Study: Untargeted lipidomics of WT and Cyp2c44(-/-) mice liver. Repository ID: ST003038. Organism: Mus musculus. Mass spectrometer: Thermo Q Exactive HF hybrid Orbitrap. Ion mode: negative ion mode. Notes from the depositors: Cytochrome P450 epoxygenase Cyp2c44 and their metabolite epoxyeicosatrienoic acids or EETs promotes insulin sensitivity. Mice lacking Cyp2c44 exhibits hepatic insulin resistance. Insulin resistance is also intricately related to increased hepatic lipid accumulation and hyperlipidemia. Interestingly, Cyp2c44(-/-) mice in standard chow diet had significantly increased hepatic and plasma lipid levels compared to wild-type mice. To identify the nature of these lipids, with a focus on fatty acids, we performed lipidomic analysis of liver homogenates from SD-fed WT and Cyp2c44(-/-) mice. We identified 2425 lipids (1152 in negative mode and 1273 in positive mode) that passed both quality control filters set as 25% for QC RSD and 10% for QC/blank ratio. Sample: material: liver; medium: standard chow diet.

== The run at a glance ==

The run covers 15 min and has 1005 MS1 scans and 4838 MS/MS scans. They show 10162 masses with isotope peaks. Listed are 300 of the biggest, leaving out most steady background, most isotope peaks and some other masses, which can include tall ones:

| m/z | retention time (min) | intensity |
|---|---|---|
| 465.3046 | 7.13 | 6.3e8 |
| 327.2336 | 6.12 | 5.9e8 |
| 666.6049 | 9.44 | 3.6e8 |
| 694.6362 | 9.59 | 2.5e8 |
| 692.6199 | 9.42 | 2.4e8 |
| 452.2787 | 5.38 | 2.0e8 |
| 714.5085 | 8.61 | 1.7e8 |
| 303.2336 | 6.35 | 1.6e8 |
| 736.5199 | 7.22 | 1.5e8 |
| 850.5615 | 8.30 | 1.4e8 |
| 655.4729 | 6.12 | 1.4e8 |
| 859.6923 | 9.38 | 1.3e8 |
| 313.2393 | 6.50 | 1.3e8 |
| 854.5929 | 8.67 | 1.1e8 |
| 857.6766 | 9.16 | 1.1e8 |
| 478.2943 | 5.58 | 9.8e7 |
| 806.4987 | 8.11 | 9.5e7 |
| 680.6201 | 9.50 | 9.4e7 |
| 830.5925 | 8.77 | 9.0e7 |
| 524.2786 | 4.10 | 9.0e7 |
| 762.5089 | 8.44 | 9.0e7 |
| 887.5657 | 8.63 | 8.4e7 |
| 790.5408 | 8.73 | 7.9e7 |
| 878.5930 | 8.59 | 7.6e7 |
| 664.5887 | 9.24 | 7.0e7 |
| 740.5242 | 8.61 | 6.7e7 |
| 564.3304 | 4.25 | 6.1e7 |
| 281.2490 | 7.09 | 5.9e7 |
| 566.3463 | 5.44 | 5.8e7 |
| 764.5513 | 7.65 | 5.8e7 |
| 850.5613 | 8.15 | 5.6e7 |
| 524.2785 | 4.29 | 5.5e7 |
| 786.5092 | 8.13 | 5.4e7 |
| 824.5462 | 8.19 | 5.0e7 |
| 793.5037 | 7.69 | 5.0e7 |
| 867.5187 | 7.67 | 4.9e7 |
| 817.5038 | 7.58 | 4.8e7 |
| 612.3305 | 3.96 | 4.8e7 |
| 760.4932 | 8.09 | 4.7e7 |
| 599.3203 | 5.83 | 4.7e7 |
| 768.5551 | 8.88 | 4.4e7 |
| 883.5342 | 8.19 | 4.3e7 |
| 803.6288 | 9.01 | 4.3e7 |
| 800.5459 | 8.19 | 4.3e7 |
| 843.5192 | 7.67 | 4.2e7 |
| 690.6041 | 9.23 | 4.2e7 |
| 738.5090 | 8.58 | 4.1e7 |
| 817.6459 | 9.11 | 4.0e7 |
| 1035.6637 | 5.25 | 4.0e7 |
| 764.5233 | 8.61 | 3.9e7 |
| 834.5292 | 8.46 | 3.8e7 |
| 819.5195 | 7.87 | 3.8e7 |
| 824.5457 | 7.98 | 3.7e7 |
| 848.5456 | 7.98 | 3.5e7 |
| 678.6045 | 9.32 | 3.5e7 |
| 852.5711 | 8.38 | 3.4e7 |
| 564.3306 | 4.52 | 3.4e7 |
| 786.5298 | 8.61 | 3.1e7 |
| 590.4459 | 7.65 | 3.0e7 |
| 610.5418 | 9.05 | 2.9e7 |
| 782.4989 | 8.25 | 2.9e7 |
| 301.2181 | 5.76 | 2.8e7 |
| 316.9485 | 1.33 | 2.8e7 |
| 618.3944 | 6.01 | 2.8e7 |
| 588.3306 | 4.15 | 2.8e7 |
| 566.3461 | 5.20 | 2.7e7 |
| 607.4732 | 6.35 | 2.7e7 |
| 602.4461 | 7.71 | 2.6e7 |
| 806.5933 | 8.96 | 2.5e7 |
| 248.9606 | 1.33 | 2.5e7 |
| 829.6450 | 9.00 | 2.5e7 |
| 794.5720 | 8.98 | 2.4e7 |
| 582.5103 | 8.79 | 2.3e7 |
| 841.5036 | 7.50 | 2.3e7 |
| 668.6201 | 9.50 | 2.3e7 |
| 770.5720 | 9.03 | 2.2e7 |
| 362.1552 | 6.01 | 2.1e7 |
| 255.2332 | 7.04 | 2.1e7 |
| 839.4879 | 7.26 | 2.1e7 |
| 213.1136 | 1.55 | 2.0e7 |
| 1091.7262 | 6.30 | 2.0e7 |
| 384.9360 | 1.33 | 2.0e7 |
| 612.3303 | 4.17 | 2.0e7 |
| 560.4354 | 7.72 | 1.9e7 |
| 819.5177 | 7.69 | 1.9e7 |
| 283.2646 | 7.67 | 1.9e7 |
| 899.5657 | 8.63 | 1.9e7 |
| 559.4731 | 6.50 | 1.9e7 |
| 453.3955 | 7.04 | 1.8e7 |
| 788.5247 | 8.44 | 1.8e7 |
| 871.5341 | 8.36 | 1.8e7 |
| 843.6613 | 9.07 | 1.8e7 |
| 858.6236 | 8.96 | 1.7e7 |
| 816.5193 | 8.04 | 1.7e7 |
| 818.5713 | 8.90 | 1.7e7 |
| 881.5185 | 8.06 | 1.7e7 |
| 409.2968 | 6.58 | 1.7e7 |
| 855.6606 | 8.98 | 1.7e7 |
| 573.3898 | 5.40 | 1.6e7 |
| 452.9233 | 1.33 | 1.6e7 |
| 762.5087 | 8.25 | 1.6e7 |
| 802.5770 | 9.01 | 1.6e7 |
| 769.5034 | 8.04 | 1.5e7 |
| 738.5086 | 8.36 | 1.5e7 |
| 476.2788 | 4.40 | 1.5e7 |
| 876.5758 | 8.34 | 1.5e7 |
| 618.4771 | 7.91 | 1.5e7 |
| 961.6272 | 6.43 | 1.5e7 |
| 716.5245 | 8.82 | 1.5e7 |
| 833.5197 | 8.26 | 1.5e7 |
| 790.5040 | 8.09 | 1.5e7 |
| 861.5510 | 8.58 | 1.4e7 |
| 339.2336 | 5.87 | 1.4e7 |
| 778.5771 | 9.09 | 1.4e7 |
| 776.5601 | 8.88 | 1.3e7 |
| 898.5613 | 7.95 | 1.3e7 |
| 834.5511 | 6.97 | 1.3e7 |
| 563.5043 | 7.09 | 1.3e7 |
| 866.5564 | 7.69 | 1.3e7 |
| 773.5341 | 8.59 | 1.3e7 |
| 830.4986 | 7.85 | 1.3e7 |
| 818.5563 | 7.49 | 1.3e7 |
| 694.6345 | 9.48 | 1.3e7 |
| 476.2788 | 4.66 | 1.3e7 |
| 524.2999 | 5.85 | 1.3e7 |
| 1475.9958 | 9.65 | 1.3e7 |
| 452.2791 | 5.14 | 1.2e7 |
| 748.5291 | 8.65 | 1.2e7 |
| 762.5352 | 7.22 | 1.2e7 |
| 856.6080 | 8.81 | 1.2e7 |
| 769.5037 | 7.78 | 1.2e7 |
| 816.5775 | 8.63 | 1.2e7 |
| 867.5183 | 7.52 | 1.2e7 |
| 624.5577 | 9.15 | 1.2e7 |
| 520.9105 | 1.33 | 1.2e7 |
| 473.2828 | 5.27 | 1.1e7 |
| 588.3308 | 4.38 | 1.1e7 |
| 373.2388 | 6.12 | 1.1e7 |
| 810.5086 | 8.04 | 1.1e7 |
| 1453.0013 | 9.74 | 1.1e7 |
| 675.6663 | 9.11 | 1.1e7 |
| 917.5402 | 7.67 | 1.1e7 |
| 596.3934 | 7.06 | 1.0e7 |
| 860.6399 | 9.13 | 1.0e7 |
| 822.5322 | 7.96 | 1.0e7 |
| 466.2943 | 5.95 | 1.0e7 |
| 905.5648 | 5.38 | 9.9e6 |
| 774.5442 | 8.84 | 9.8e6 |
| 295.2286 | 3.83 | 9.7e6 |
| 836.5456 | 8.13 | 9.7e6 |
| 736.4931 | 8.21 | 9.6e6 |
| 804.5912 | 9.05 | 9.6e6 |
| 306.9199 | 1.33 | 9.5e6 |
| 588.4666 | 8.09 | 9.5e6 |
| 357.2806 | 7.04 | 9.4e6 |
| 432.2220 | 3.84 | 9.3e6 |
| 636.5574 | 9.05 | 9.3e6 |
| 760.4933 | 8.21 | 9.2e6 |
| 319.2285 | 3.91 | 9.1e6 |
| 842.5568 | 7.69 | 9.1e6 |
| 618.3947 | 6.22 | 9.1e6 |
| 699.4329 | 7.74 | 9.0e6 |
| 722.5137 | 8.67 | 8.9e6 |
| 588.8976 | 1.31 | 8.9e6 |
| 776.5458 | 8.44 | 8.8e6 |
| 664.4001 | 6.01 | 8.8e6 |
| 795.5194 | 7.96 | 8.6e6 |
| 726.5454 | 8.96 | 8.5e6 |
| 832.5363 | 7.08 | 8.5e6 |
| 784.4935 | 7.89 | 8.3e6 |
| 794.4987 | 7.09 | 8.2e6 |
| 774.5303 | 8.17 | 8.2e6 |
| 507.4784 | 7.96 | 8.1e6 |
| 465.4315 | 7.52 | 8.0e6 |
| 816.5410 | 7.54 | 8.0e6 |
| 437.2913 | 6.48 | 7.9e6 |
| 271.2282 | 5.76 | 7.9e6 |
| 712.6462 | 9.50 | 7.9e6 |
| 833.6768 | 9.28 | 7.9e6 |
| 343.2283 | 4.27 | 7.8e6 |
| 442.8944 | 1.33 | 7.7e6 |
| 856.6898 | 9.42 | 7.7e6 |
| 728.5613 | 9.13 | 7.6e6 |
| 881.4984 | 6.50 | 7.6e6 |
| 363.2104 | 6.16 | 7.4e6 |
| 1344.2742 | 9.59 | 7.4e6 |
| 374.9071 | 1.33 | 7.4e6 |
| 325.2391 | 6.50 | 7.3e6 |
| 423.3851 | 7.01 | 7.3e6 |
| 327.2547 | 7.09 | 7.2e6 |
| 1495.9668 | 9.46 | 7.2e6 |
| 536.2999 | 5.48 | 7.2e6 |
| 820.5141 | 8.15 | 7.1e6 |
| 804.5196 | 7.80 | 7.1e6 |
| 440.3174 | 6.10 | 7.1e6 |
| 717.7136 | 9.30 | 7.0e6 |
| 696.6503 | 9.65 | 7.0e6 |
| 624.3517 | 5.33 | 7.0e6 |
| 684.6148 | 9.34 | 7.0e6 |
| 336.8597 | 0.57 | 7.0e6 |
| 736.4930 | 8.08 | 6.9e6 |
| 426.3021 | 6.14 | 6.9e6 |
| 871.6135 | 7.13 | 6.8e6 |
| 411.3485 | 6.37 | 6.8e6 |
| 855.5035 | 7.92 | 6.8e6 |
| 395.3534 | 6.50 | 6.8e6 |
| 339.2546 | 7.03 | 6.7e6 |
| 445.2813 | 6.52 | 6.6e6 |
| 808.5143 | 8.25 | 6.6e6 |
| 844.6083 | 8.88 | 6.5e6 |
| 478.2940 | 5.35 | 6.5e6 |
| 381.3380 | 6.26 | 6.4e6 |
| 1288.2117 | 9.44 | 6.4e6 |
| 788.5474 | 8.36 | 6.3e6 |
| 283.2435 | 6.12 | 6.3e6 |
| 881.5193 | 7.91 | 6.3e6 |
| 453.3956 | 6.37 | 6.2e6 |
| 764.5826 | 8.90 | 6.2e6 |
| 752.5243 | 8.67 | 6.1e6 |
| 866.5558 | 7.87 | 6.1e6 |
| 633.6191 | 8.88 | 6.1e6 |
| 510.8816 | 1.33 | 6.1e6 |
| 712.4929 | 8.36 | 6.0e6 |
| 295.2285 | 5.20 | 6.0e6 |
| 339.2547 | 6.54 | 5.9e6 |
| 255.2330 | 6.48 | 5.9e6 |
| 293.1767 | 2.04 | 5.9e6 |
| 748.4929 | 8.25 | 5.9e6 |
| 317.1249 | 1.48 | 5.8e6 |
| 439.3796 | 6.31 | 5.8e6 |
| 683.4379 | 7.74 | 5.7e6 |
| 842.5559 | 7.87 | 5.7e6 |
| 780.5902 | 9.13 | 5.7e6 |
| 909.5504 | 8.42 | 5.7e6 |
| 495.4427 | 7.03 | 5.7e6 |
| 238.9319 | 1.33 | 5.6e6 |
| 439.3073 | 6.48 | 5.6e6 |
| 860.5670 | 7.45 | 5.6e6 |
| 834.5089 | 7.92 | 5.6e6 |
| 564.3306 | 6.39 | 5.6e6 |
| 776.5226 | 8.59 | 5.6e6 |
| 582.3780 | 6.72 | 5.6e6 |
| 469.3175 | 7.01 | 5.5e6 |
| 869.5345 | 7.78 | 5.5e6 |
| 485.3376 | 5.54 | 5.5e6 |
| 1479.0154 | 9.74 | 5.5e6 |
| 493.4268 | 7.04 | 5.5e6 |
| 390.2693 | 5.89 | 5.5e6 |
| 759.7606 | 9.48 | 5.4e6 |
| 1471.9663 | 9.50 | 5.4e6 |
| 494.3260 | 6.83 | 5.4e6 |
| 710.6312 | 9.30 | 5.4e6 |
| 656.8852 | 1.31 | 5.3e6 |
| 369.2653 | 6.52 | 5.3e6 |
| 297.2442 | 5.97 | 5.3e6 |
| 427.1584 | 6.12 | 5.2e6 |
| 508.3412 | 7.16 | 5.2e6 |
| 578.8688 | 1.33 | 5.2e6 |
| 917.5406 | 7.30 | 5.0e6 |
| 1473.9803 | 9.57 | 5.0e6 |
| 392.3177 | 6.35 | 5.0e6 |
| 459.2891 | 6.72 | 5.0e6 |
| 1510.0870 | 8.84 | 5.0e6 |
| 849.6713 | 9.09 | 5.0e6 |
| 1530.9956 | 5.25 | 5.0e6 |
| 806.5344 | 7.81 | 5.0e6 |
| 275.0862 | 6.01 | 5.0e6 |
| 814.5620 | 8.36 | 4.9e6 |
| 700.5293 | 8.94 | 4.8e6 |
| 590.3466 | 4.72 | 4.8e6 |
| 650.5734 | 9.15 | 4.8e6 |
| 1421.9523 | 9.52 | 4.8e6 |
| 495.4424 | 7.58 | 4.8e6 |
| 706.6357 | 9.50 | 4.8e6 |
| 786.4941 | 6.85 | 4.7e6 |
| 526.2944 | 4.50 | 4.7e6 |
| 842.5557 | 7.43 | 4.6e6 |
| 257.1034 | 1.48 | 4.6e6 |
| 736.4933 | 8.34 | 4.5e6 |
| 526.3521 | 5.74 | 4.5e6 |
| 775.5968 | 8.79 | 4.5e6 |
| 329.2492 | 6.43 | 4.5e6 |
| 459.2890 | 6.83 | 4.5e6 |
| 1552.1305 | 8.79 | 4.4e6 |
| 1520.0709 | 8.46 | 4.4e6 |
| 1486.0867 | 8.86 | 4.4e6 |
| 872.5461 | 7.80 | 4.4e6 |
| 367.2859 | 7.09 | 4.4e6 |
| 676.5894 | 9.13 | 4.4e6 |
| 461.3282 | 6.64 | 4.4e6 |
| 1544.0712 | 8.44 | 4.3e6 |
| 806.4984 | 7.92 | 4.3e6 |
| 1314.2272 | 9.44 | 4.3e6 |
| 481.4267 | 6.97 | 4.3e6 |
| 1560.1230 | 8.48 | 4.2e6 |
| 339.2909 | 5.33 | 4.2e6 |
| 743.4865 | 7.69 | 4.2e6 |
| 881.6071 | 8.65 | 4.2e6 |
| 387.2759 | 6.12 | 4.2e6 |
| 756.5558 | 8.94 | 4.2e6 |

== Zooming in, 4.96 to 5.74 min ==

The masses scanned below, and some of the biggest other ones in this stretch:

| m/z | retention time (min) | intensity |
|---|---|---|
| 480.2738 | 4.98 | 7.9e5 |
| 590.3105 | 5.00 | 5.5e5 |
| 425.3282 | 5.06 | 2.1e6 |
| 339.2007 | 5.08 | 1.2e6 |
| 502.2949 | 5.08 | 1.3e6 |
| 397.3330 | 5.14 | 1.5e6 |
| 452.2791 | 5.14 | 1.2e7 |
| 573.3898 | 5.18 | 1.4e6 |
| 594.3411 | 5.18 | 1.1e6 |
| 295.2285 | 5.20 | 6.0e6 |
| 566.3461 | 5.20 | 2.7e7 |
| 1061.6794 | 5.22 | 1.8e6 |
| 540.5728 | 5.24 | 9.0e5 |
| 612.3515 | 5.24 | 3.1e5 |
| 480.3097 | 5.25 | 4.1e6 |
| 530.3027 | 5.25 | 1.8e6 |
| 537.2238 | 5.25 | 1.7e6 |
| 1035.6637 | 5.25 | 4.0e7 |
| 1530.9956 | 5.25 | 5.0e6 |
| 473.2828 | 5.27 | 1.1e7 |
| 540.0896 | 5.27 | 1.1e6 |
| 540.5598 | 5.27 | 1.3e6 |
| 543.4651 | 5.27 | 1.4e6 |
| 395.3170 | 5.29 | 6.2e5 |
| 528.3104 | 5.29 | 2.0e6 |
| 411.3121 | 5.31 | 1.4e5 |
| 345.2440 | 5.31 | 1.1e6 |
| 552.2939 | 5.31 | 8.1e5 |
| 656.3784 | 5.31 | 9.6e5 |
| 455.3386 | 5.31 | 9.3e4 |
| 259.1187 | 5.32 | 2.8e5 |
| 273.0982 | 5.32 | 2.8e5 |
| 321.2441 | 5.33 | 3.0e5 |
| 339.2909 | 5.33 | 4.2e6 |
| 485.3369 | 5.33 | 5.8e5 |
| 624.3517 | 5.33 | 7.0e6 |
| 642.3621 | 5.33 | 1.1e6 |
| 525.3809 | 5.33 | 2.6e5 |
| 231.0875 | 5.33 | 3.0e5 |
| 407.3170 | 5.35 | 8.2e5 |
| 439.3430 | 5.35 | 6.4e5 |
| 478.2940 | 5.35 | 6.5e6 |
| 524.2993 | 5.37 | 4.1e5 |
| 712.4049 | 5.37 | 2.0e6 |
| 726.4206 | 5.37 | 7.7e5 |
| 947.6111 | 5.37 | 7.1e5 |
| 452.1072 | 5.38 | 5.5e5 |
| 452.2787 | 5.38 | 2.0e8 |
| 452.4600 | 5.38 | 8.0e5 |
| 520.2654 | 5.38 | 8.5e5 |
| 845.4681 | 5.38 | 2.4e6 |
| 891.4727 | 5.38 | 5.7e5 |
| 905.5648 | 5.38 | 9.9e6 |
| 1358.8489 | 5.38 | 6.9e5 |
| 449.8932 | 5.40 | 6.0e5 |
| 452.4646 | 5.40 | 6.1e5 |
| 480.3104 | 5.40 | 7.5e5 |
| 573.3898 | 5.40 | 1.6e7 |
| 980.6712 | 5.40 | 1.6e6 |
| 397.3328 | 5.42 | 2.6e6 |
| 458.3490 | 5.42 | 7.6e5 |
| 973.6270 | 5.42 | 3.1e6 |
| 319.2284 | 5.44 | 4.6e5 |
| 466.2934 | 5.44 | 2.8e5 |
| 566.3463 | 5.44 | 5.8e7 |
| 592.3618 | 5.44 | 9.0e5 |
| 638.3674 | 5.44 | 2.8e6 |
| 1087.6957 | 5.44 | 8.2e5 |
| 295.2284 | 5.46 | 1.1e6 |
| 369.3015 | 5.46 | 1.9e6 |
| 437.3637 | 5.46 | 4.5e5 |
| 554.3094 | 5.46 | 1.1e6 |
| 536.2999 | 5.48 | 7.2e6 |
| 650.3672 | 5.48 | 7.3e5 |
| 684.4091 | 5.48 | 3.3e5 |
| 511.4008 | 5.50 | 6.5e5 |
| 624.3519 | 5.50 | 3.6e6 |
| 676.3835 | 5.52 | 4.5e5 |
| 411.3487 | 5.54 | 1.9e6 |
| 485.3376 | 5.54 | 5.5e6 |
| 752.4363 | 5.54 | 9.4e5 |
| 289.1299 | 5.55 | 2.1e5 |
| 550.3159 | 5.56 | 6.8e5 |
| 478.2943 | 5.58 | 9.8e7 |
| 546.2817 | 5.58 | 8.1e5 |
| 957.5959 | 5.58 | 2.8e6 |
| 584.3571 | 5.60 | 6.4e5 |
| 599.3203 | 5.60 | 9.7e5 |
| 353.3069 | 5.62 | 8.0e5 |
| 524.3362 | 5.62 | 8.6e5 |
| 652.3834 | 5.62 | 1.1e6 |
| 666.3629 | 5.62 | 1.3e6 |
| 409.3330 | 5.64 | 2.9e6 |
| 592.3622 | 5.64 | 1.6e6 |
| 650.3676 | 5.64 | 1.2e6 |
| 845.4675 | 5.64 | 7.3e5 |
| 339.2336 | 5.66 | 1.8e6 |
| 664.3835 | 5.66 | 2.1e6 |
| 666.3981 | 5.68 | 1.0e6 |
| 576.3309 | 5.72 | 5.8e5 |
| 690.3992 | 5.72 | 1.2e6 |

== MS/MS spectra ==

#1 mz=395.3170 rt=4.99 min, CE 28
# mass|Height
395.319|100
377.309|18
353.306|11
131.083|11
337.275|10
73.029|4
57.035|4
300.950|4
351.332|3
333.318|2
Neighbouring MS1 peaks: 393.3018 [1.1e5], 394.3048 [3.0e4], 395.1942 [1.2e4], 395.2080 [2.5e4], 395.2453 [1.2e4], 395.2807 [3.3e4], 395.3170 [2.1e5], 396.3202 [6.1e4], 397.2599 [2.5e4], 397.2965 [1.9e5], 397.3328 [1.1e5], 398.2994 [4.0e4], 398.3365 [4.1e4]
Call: The ion is C24H43O4-.

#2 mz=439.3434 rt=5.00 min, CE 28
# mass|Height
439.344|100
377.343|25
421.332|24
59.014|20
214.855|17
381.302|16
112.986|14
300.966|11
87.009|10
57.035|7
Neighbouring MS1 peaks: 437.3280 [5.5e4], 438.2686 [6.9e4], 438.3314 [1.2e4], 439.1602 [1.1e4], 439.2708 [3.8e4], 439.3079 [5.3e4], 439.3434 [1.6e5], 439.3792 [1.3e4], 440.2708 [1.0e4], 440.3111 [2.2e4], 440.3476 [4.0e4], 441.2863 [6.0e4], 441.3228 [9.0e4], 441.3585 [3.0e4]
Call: The ion is C26H47O5-. Estimated probability 0.96.
Peaks:
  439.344: C26H47O5- (precursor)
  421.332: C26H45O4- (loss of H2O)
  381.302: C23H41O4- (loss of C3H6O)
  377.343: C25H45O2- (loss of CH2O3)
  87.009: C3H3O3-
  59.014: C2H3O2-
  57.035: C3H5O-

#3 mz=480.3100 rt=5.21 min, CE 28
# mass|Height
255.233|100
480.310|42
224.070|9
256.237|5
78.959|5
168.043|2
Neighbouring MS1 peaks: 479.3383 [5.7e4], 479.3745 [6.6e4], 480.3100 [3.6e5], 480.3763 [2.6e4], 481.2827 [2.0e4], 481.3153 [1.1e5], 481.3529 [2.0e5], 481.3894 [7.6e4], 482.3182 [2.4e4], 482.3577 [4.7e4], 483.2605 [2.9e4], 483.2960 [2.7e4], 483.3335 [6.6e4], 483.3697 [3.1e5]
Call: The ion is C23H47NO7P-. Estimated probability 1.00. Likely class: Glycerophospholipids.
Peaks:
  480.310: C23H47NO7P- (precursor)
  255.233: C16H31O2-
  224.070: C7H15NO5P-
  78.959: O3P-

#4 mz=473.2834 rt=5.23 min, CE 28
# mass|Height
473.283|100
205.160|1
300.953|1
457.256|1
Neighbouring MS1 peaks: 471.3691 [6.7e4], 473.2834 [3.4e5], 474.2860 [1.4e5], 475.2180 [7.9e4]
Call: Ion formula probably C28H42O4P-.

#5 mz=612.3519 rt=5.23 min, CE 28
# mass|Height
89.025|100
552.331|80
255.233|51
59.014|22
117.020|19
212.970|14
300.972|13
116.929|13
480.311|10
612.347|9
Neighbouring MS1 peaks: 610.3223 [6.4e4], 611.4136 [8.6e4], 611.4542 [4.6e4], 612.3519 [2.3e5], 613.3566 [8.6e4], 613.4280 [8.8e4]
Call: The ion is C28H55NO11P-. Another ion of the same compound would help confirm this. Estimated probability 0.95.
Peaks:
  612.347: C28H55NO11P- (precursor)
  552.331: C26H51NO9P- (loss of C2H4O2)
  480.311: C23H47NO7P-
  255.233: C16H31O2-
  117.020: C4H5O4-
  89.025: C3H5O3-
  59.014: C2H3O2-

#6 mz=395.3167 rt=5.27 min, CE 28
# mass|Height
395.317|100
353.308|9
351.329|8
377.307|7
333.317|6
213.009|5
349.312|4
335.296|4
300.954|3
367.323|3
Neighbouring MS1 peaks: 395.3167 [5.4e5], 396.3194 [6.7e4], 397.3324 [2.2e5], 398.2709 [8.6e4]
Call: The ion is C24H43O4-. Estimated probability 0.99.
Peaks:
  395.317: C24H43O4- (precursor)
  377.307: C24H41O3- (loss of H2O)
  367.323: C23H43O3- (loss of CO)
  353.308: C22H41O3- (loss of C2H2O)
  349.312: C23H41O2- (loss of CH2O2)
  335.296: C22H39O2- (loss of C2H4O2)
  333.317: C23H41O- (loss of CH2O3)

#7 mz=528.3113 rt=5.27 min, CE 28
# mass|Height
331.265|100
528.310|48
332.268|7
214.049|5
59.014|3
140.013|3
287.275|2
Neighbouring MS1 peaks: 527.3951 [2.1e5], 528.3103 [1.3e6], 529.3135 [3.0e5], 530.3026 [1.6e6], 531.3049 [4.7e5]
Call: Level 3: LPE 22:4 | C27H48NO7P | [M-H]-. The chain is known only by its carbons and double bonds.
Peaks:
  528.310: C27H47NO7P- (precursor)
  331.265: C22H35O2-
  214.049: C5H13NO6P-

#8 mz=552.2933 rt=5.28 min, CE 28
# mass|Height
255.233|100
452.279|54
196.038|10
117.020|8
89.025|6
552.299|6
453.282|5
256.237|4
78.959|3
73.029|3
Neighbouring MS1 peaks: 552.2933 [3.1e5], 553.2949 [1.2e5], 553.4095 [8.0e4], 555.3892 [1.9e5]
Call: Small ions: 117.020 C4H5O4-, 89.025 C3H5O3-. No confident formula. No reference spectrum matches.

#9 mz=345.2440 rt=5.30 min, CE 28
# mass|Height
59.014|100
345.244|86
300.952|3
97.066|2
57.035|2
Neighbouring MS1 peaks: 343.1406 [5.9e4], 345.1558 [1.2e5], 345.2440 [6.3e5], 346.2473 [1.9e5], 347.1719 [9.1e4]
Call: Ion formula probably C22H33O3-. Estimated probability 0.56.
Peaks:
  345.244: C22H33O3- (precursor)
  59.014: C2H3O2-

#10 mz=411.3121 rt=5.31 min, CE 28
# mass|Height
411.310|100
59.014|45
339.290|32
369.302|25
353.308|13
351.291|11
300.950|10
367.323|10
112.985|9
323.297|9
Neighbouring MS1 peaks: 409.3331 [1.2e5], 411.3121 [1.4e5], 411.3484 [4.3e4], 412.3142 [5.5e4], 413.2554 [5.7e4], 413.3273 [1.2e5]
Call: The ion is C24H43O5-. Estimated probability 0.96.
Peaks:
  411.310: C24H43O5- (precursor)
  369.302: C22H41O4- (loss of C2H2O)
  367.323: C23H43O3- (loss of CO2)
  351.291: C22H39O3- (loss of C2H4O2)
  339.290: C21H39O3- (loss of C3H4O2)
  323.297: C21H39O2- (loss of C3H4O3)
  59.014: C2H3O2-

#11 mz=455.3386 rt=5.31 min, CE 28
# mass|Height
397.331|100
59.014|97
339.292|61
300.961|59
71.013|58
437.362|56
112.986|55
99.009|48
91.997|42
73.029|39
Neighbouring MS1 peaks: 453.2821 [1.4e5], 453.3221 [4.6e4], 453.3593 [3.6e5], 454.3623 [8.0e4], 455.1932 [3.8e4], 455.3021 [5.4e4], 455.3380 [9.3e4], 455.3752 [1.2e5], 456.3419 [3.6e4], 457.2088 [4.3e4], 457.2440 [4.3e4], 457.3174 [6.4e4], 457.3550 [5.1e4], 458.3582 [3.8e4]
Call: Ion formula probably C26H47O6-. Estimated probability 0.82. The spectrum may be mixed.
Peaks:
  397.331: C24H45O4- (loss of C2H2O2)
  339.292: C21H39O3-
  99.009: C4H3O3-
  73.029: C3H5O2-
  71.013: C3H3O2-
  59.014: C2H3O2-

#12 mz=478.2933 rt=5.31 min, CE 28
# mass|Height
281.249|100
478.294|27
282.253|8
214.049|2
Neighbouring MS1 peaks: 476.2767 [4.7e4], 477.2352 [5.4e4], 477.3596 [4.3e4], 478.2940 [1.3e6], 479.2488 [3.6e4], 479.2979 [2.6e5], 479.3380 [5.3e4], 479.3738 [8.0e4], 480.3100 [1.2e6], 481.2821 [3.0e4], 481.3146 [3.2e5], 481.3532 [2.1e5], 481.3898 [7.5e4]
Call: LPE 18:1, C23H46NO7P, [M-H]-; lysophosphatidylethanolamine by its class-specific fragments.
Peaks:
  478.294: C23H45NO7P- (precursor)
  281.249: C18H33O2-

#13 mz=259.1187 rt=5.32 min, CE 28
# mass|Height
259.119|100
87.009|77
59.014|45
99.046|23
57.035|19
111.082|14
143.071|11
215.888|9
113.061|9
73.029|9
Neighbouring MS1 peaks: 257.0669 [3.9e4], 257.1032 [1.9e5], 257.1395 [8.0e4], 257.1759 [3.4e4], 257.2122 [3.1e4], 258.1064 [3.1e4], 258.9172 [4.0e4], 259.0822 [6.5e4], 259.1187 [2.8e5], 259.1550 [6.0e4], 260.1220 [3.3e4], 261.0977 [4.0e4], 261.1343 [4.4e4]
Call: The ion is C12H19O6-. Estimated probability 1.00.
Peaks:
  259.119: C12H19O6- (precursor)
  143.071: C7H11O3-
  113.061: C6H9O2-
  111.082: C7H11O-
  99.046: C5H7O2-
  87.009: C3H3O3-
  73.029: C3H5O2-
  59.014: C2H3O2-
  57.035: C3H5O-

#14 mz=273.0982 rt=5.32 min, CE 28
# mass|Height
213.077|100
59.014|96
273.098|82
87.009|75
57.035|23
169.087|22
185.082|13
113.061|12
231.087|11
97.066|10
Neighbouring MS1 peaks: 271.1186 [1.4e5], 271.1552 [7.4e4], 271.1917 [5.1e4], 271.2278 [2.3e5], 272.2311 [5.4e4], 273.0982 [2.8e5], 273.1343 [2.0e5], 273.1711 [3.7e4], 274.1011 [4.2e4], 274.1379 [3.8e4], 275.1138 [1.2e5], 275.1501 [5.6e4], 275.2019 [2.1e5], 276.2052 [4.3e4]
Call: The ion is C12H17O7-. Estimated probability 0.99.
Peaks:
  273.098: C12H17O7- (precursor)
  231.087: C10H15O6- (loss of C2H2O)
  213.077: C10H13O5- (loss of C2H4O2)
  185.082: C9H13O4- (loss of C3H4O3)
  169.087: C9H13O3-
  113.061: C6H9O2-
  97.066: C6H9O-
  87.009: C3H3O3-
  59.014: C2H3O2-
  57.035: C3H5O-

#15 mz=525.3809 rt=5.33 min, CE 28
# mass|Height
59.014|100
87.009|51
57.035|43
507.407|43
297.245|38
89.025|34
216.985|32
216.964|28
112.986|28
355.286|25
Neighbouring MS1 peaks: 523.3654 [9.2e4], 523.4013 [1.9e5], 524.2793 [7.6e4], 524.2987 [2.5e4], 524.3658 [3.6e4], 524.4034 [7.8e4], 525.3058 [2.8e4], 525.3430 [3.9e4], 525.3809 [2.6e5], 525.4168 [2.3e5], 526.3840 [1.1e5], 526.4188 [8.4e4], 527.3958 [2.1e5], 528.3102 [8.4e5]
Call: Ion formula probably C30H53O7-. Estimated probability 0.60. The spectrum may be mixed.
Peaks:
  355.286: C21H39O4-
  89.025: C3H5O3-
  87.009: C3H3O3-
  59.014: C2H3O2-
  57.035: C3H5O-

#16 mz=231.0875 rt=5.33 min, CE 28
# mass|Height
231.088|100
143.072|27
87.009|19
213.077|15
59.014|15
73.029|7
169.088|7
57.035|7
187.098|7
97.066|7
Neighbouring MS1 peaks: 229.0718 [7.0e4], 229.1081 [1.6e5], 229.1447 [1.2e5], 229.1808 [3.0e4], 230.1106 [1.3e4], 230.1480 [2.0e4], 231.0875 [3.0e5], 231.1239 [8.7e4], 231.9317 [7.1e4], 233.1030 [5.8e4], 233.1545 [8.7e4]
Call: The ion is C10H15O6-. Estimated probability 1.00.
Peaks:
  231.088: C10H15O6- (precursor)
  213.077: C10H13O5- (loss of H2O)
  187.098: C9H15O4- (loss of CO2)
  169.088: C9H13O3- (loss of CH2O3)
  143.072: C7H11O3- (loss of C3H4O3)
  97.066: C6H9O-
  87.009: C3H3O3-
  73.029: C3H5O2-
  59.014: C2H3O2-
  57.035: C3H5O-

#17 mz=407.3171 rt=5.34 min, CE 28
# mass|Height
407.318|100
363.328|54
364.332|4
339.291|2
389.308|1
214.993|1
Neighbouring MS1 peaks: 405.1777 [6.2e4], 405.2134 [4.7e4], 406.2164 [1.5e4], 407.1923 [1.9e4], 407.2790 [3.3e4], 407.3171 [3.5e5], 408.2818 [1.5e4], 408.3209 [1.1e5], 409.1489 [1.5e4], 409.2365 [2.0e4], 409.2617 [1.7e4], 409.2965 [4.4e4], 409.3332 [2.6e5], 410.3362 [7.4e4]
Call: C25H43O4-; most likely C25H44O4 as [M-H]-. No structure assigned. Estimated probability 0.98. Likely class: Fatty Acyls.
Peaks:
  407.318: C25H43O4- (precursor)
  363.328: C24H43O2- (loss of CO2)

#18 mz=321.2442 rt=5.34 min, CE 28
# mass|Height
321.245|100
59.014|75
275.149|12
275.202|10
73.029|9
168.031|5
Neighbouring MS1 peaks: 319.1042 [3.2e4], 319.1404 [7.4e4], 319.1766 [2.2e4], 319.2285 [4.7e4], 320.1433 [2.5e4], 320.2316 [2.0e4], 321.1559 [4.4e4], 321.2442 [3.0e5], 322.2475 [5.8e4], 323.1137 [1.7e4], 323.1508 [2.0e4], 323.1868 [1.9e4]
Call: C20H33O3-; most likely C20H34O3 as [M-H]-. No structure assigned. Estimated probability 0.93.
Candidates for C20H34O3 [M-H]-, with the chance of each:
  Darutigenol, CC1(C(O)CO)C=C2CCC3C(C)(C)C(O)CCC3(C)C2CC1: 0.13
  CC1(C)C(O)CCC2(C)C3CCC4CC3(CCC12)CC4(O)CO: 0.05
  not listed: 0.82
Peaks:
  321.245: C20H33O3- (precursor)
  275.202: C18H27O2- (loss of C2H6O)
  73.029: C3H5O2-
  59.014: C2H3O2-

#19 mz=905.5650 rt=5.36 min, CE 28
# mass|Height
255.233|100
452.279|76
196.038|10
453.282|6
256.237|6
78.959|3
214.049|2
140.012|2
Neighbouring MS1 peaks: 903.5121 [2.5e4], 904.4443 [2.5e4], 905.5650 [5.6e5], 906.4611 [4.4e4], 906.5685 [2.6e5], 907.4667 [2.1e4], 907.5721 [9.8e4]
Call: The ion is C42H87N2O14P2-. Estimated probability 0.95. Likely class: Glycerophospholipids.
Peaks:
  452.279: C21H43NO7P-
  255.233: C16H31O2-
  196.038: C5H11NO5P-

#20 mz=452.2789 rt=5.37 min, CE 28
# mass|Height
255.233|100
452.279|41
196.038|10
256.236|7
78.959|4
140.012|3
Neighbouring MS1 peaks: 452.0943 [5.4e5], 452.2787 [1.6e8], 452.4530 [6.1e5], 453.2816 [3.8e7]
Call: Fragments are those of a lysophosphatidylethanolamine. Mass fits LPE 16:0, C21H44NO7P, as [M-H]-.
Peaks:
  452.279: C21H43NO7P- (precursor)
  255.233: C16H31O2-
  196.038: C5H11NO5P-

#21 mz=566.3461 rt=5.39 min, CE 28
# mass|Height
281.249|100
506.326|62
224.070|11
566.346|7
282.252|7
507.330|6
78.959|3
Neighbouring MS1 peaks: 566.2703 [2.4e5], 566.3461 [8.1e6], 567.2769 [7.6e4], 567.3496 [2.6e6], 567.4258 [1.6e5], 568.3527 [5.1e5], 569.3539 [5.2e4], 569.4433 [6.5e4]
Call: LPC 18:1, C26H52NO7P, [M+HCOO]-; lysophosphatidylcholine by its class-specific fragments. Double-bond position and branching are not determined.
Peaks:
  566.346: C27H53NO9P- (precursor)
  506.326: C25H49NO7P- (loss of C2H4O2)
  281.249: C18H33O2-
  224.070: C7H15NO5P-

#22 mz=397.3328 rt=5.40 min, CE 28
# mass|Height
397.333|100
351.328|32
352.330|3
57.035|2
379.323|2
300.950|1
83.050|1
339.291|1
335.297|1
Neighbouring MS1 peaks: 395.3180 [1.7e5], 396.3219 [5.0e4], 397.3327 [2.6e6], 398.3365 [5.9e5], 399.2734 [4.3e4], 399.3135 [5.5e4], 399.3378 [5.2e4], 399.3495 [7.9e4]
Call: The ion is C24H45O4-. Estimated probability 1.00.
Peaks:
  397.333: C24H45O4- (precursor)
  379.323: C24H43O3- (loss of H2O)
  351.328: C23H43O2- (loss of CH2O2)
  57.035: C3H5O-

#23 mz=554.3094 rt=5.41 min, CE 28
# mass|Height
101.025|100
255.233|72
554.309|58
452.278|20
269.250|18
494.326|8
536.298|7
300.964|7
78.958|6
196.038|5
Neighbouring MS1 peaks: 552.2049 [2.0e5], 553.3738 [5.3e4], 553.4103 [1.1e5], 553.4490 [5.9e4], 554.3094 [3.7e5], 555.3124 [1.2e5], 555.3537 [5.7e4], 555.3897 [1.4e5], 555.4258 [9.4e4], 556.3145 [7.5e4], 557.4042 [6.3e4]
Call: Tentatively the lipid PE 20:0;O2 (C25H50NO10P, [M-H]-). Estimated probability 0.73.
Peaks:
  554.309: C25H49NO10P- (precursor)
  452.278: C21H43NO7P-
  269.250: C17H33O2-
  255.233: C16H31O2-
  196.038: C5H11NO5P-
  101.025: C4H5O3-
  78.958: O3P-

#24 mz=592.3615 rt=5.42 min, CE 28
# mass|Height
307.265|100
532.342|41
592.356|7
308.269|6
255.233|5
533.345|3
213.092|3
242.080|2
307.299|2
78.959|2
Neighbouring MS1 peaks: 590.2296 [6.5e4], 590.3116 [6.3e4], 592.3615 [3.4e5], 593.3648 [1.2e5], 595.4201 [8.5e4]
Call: Level 3: LPC 20:2 | C28H54NO7P | [M+HCOO]-.
Peaks:
  532.342: C27H51NO7P- (loss of C2H4O2)
  307.265: C20H35O2-
  255.233: C16H31O2-

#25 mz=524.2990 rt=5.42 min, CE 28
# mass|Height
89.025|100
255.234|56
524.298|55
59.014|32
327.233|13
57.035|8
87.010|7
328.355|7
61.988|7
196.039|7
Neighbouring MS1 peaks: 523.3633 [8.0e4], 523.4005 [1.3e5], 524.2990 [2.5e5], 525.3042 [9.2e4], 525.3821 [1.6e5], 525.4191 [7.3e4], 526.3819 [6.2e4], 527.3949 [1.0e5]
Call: Elutes with scan 12, and together they fit one molecule, C23H46NO7P, as [M-H]- there and [M+HCOO]- here. The ion is then C24H47NO9P-.
Peaks:
  524.298: C24H47NO9P- (precursor)
  327.233: C22H31O2-
  255.234: C16H31O2-
  196.039: C5H11NO5P-
  89.025: C3H5O3-
  87.010: C3H3O3-
  59.014: C2H3O2-
  57.035: C3H5O-

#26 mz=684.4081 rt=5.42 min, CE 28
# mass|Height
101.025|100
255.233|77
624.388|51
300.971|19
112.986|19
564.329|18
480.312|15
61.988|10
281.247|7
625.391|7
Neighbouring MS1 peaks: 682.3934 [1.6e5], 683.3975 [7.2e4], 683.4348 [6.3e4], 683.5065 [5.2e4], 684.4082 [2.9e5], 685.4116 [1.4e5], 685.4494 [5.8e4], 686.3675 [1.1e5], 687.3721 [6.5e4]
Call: Neutral losses: C2H4O2 to 624.388. Small ions: 101.025 C4H5O3-. No confident formula. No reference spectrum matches.

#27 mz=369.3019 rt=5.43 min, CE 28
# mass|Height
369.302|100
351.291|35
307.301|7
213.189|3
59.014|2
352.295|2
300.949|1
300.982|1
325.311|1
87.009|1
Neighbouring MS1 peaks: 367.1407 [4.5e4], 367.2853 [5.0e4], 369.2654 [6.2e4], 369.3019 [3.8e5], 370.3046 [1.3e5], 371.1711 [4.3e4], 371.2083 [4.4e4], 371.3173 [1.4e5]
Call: The ion is C22H41O4-. Estimated probability 1.00. Likely class: Fatty Acyls.
Peaks:
  369.302: C22H41O4- (precursor)
  351.291: C22H39O3- (loss of H2O)
  307.301: C21H39O- (loss of CH2O3)
  59.014: C2H3O2-

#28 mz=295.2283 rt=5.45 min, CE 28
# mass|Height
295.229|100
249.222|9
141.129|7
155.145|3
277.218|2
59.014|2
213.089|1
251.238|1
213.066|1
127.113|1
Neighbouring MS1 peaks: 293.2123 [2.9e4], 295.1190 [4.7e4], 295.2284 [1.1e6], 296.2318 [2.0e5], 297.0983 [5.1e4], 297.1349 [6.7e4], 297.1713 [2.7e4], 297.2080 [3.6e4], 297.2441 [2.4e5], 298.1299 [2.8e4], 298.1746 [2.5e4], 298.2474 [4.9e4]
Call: [M-H]- of FA 18:2;O, C18H32O3; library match, given at the level the spectrum supports. The places of the oxygens and of any double bond are not determined. Belongs to fatty acid.
Peaks:
  295.229: C18H31O3- (precursor)
  277.218: C18H29O2- (loss of H2O)
  249.222: C17H29O- (loss of CH2O2)
  155.145: C10H19O-
  141.129: C9H17O-
  127.113: C8H15O-

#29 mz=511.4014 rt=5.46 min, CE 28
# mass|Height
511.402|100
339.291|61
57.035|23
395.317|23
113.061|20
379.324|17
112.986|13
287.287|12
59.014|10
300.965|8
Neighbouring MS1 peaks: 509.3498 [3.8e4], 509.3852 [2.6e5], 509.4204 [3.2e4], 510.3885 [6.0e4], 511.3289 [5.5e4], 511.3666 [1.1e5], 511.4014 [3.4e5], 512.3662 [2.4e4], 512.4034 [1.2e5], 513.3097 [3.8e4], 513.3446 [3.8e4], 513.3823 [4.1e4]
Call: C30H55O6-; most likely C30H56O6 as [M-H]-. No structure assigned. Estimated probability 0.86.
Peaks:
  511.402: C30H55O6- (precursor)
  395.317: C24H43O4-
  379.324: C24H43O3-
  339.291: C21H39O3-
  113.061: C6H9O2-
  59.014: C2H3O2-
  57.035: C3H5O-

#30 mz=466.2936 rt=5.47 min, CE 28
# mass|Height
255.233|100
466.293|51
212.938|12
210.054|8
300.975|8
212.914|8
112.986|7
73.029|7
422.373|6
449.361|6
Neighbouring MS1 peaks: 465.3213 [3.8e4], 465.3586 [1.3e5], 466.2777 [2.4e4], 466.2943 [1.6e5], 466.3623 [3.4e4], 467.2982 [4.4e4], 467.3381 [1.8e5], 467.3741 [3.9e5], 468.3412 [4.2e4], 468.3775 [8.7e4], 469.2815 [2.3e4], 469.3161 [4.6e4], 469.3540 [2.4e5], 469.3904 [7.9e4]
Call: Ranked ion formulas (unconfirmed): C22H45NO7P- 0.30. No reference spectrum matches.

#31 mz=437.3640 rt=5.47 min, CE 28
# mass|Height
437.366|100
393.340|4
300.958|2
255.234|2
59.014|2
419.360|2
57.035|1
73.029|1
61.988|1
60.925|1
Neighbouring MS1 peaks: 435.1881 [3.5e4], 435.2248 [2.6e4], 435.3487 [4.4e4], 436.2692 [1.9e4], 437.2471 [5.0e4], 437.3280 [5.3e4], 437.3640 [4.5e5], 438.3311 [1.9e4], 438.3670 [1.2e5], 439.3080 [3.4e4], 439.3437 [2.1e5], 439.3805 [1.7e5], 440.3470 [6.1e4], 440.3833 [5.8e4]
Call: The ion is C27H49O4-. Estimated probability 0.91.
Peaks:
  437.366: C27H49O4- (precursor)
  393.340: C25H45O3- (loss of C2H4O)
  255.234: C16H31O2-
  73.029: C3H5O2-
  59.014: C2H3O2-
  57.035: C3H5O-

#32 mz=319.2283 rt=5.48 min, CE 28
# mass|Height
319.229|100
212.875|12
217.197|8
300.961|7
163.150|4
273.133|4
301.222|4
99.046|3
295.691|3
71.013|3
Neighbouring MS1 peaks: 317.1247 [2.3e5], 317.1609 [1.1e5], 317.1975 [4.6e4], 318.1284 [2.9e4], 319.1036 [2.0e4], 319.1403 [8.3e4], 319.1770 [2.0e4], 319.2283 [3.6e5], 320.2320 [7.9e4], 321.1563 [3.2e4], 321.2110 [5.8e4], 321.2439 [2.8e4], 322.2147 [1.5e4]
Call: Ion formula probably C20H31O3-.

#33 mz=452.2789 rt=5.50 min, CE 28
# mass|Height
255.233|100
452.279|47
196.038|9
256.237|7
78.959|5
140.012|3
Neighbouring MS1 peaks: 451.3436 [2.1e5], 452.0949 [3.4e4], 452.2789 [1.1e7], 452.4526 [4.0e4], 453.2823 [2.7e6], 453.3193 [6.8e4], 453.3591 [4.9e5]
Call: [M-H]- of LPE 16:0, C21H44NO7P (rule-based lipid annotation).
Peaks:
  452.279: C21H43NO7P- (precursor)
  255.233: C16H31O2-
  196.038: C5H11NO5P-
  78.959: O3P-

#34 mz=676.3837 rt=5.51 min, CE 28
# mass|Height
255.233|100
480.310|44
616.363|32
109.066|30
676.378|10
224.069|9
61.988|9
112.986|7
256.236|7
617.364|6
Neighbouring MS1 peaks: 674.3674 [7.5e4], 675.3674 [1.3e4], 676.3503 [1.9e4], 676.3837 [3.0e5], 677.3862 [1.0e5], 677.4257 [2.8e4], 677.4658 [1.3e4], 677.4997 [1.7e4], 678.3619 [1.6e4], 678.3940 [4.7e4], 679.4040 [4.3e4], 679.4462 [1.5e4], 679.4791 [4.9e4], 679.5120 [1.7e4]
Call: Tentatively the lipid PC 24:3;O (C32H58NO9P, [M+HCOO]-). Estimated probability 0.82.
Peaks:
  676.378: C33H59NO11P- (precursor)
  616.363: C31H55NO9P- (loss of C2H4O2)
  480.310: C23H47NO7P-
  255.233: C16H31O2-
  224.069: C7H15NO5P-
  109.066: C7H9O-

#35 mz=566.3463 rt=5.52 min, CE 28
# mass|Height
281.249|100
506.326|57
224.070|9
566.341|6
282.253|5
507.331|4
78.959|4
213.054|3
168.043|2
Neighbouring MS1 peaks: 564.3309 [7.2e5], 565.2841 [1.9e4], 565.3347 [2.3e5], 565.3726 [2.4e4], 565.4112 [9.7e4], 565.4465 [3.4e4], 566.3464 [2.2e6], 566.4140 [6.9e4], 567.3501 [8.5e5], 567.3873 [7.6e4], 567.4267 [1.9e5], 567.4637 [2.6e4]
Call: [M+HCOO]- of LPC 18:1, C26H52NO7P (rule-based lipid annotation).
Peaks:
  566.341: C27H53NO9P- (precursor)
  506.326: C25H49NO7P- (loss of C2H4O2)
  281.249: C18H33O2-
  224.070: C7H15NO5P-

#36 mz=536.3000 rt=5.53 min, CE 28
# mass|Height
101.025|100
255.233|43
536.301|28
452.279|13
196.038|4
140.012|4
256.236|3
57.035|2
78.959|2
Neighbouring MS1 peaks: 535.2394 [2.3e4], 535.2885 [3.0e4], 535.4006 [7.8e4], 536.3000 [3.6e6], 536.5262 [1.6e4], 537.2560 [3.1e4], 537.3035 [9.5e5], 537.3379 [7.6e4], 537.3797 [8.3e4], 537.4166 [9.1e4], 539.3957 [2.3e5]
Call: Elutes with scan 23, and together they fit one molecule, C25H50NO10P, as [M-H]- there and [M-H-H2O]- here. That would make the ion C25H47NO9P-.
Peaks:
  536.301: C25H47NO9P- (precursor)
  452.279: C21H43NO7P- (loss of C4H4O2)
  255.233: C16H31O2-
  101.025: C4H5O3-

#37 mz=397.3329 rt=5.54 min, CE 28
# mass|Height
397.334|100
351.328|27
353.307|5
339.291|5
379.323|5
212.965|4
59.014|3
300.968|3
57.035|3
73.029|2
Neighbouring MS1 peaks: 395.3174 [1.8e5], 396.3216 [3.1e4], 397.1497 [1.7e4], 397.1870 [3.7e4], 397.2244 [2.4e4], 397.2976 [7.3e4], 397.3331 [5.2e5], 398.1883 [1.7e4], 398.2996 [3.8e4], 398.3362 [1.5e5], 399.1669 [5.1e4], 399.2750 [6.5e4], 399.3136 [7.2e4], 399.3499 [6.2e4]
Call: The ion is C24H45O4-. Estimated probability 1.00.
Peaks:
  397.334: C24H45O4- (precursor)
  379.323: C24H43O3- (loss of H2O)
  353.307: C22H41O3- (loss of C2H4O)
  351.328: C23H43O2- (loss of CH2O2)
  339.291: C21H39O3- (loss of C3H6O)
  73.029: C3H5O2-
  59.014: C2H3O2-
  57.035: C3H5O-

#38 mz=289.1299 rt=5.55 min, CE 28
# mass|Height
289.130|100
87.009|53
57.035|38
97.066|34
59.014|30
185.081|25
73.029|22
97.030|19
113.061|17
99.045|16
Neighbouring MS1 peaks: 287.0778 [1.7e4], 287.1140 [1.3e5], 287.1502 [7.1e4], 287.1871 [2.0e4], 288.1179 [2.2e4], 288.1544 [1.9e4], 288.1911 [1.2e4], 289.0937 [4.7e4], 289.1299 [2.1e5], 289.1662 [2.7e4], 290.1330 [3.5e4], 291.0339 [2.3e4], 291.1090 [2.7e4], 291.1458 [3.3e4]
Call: Ion formula probably C13H21O7-. Estimated probability 0.73.
Peaks:
  289.130: C13H21O7- (precursor)
  185.081: C9H13O4-
  113.061: C6H9O2-
  99.045: C5H7O2-
  97.066: C6H9O-
  97.030: C5H5O2-
  87.009: C3H3O3-
  73.029: C3H5O2-
  59.014: C2H3O2-
  57.035: C3H5O-

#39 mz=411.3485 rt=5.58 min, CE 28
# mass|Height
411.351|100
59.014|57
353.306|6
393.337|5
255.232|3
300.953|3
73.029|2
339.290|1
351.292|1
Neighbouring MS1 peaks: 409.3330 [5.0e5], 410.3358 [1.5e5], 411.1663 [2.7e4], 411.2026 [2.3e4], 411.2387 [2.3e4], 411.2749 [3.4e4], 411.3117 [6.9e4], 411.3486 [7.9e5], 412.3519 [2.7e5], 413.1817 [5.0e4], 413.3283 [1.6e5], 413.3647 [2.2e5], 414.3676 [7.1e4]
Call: The ion is C25H47O4-. Estimated probability 0.99.
Peaks:
  411.351: C25H47O4- (precursor)
  393.337: C25H45O3- (loss of H2O)
  353.306: C22H41O3- (loss of C3H6O)
  59.014: C2H3O2-

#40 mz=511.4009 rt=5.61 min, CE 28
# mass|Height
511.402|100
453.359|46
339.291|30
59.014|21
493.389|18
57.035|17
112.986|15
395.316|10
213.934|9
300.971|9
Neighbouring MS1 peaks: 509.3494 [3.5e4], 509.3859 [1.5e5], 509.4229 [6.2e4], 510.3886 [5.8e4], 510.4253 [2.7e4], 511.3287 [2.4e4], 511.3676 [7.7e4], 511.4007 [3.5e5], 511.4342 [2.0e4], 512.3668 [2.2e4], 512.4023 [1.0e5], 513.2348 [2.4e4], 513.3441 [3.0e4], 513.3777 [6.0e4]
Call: The ion is C30H55O6-. Estimated probability 0.95.
Peaks:
  511.402: C30H55O6- (precursor)
  493.389: C30H53O5- (loss of H2O)
  453.359: C27H49O5- (loss of C3H6O)
  395.316: C24H43O4-
  339.291: C21H39O3-
  59.014: C2H3O2-
  57.035: C3H5O-

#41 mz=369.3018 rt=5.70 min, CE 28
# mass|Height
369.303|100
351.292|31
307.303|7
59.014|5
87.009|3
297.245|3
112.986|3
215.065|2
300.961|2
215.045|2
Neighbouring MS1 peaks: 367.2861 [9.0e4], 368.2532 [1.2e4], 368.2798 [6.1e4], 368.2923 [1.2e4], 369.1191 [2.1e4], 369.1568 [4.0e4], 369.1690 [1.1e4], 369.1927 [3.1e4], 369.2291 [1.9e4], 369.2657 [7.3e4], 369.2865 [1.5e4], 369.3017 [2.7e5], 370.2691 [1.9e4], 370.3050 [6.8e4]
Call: Neutral losses: H2O to 351.292. Ranked ion formulas (unconfirmed): C22H41O4- 0.92. Assuming C22H41O4-: fragments: 351.292 C22H39O3-, 297.245 C18H33O3-, 87.009 C3H3O3-, 59.014 C2H3O2-. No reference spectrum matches.

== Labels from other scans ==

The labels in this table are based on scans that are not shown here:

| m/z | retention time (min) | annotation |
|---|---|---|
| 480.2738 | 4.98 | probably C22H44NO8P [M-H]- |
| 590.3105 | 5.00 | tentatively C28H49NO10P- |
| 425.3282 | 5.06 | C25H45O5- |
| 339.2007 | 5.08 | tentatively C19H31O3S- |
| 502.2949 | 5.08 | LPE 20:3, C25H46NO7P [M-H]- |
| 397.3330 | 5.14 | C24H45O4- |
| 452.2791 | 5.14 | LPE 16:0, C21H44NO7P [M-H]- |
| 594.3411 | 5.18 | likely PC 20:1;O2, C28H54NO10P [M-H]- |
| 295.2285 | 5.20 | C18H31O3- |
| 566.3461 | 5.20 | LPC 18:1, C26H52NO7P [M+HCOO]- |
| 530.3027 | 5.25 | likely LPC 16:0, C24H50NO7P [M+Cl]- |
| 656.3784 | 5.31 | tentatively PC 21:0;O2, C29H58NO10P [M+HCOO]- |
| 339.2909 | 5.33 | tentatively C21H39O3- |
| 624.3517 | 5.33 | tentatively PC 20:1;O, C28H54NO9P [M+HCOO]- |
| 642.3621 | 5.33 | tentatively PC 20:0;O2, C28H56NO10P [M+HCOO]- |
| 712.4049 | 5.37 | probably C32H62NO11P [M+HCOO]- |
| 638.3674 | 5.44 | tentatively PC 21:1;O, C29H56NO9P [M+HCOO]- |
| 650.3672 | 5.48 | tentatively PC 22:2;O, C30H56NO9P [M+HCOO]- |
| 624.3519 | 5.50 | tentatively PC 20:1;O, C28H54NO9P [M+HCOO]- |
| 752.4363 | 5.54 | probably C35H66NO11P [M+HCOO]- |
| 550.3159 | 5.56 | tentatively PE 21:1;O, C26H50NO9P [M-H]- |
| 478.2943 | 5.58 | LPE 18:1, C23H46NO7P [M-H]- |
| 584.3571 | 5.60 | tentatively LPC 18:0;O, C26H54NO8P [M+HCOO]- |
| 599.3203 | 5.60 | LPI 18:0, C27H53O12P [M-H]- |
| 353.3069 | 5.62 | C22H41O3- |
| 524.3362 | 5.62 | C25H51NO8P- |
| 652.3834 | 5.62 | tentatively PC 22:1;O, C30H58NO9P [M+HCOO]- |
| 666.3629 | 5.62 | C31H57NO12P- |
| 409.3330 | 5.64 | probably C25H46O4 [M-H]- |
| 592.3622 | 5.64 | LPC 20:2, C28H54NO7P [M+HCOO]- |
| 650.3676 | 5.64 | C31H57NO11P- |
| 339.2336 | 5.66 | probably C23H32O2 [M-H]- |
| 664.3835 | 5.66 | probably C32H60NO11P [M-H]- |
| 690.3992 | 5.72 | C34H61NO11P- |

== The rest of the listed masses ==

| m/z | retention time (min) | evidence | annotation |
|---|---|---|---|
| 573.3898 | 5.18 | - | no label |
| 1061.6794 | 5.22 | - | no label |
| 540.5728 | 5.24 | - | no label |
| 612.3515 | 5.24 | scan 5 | probably C28H55NO11P- |
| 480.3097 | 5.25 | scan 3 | C23H47NO7P- |
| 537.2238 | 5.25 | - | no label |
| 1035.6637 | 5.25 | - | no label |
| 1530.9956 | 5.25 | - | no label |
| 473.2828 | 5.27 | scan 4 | tentatively C28H42O4P- |
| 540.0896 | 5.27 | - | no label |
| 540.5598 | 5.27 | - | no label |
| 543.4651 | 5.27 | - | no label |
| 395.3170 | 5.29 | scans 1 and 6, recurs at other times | probably C24H43O4- (perhaps background, or a peak's tail) |
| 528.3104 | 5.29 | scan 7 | LPE 22:4, C27H48NO7P [M-H]- |
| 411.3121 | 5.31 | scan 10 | C24H43O5- |
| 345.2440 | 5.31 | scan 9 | tentatively C22H33O3- |
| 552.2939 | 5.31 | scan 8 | no label |
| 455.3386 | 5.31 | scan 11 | tentatively C26H47O6- (the spectrum may be mixed) |
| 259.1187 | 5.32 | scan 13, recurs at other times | C12H19O6- (perhaps background, or a peak's tail) |
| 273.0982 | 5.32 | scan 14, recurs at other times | C12H17O7- (perhaps background, or a peak's tail) |
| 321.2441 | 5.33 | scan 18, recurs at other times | probably C20H34O3 [M-H]- (perhaps background, or a peak's tail) |
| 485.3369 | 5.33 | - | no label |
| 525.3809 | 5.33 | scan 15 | tentatively C30H53O7- (the spectrum may be mixed) |
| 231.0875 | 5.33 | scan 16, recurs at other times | C10H15O6- (perhaps background, or a peak's tail) |
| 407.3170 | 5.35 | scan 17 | probably C25H44O4 [M-H]- |
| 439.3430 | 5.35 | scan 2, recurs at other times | C26H47O5- (perhaps background, or a peak's tail) |
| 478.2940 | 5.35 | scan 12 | LPE 18:1, C23H46NO7P [M-H]- |
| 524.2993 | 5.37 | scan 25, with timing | probably [M+HCOO]- of the molecule that gives 478.2940 (LPE 18:1) |
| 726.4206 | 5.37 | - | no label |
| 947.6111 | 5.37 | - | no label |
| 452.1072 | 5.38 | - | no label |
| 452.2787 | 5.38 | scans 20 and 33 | LPE 16:0, C21H44NO7P [M-H]- |
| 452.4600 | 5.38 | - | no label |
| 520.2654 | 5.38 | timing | probably [M-H+HCOONa]- of the molecule that gives 452.2787 (LPE 16:0) |
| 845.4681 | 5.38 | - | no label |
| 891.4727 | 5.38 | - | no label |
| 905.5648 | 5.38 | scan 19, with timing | probably [2M-H]- of the molecule that gives 452.2787 (LPE 16:0) |
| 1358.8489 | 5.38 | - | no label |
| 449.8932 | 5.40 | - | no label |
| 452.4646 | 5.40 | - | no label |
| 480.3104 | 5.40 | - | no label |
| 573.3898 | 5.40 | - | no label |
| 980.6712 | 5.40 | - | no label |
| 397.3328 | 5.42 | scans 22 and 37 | C24H45O4- |
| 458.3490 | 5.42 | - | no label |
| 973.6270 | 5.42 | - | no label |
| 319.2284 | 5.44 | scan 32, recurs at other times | tentatively C20H31O3- (perhaps background, or a peak's tail) |
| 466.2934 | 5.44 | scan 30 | no label |
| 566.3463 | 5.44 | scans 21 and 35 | LPC 18:1, C26H52NO7P [M+HCOO]- |
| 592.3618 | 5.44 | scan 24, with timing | LPC 20:2, C28H54NO7P [M+HCOO]-, though it may just be [M-H]- of the molecule that gives 638.3674 (tentatively PC 21:1;O) |
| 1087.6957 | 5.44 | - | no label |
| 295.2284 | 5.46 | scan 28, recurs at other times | putatively FA 18:2;O, C18H32O3 [M-H]- (perhaps background, or a peak's tail) |
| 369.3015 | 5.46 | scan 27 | C22H41O4- |
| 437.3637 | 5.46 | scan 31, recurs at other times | C27H49O4- (perhaps background, or a peak's tail) |
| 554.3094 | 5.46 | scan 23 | tentatively PE 20:0;O2, C25H50NO10P [M-H]- |
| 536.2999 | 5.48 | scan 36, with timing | probably [M-H-H2O]- of the molecule that gives 554.3094 (tentatively PE 20:0;O2) |
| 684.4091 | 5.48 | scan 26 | no label |
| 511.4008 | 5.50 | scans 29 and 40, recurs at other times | probably C30H56O6 [M-H]- (perhaps background, or a peak's tail) |
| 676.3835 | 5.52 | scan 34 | tentatively PC 24:3;O, C32H58NO9P [M+HCOO]- |
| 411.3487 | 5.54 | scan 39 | C25H47O4- |
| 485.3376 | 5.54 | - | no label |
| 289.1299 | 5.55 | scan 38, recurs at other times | tentatively C13H21O7- (perhaps background, or a peak's tail) |
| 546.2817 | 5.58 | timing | probably [M-H+HCOONa]- of the molecule that gives 478.2943 (LPE 18:1) |
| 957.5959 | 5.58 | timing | probably [2M-H]- of the molecule that gives 478.2943 (LPE 18:1) |
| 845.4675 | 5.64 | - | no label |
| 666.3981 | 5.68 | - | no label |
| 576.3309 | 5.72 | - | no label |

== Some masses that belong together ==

- At 5.35 min, 2 masses probably come from one molecule, LPE 18:1 (C23H46NO7P): 478.2940 [M-H]- and 524.2993 [M+HCOO]-.
- At 5.38 min, 3 masses probably come from one molecule, LPE 16:0 (C21H44NO7P): 452.2787 [M-H]-, 520.2654 [M-H+HCOONa]- and 905.5648 [2M-H]-.
- At 5.46 min, 2 masses probably come from one molecule, tentatively PE 20:0;O2 (C25H50NO10P): 554.3094 [M-H]- and 536.2999 [M-H-H2O]-.
- At 5.58 min, 3 masses probably come from one molecule, LPE 18:1 (C23H46NO7P): 478.2943 [M-H]-, 546.2817 [M-H+HCOONa]- and 957.5959 [2M-H]-.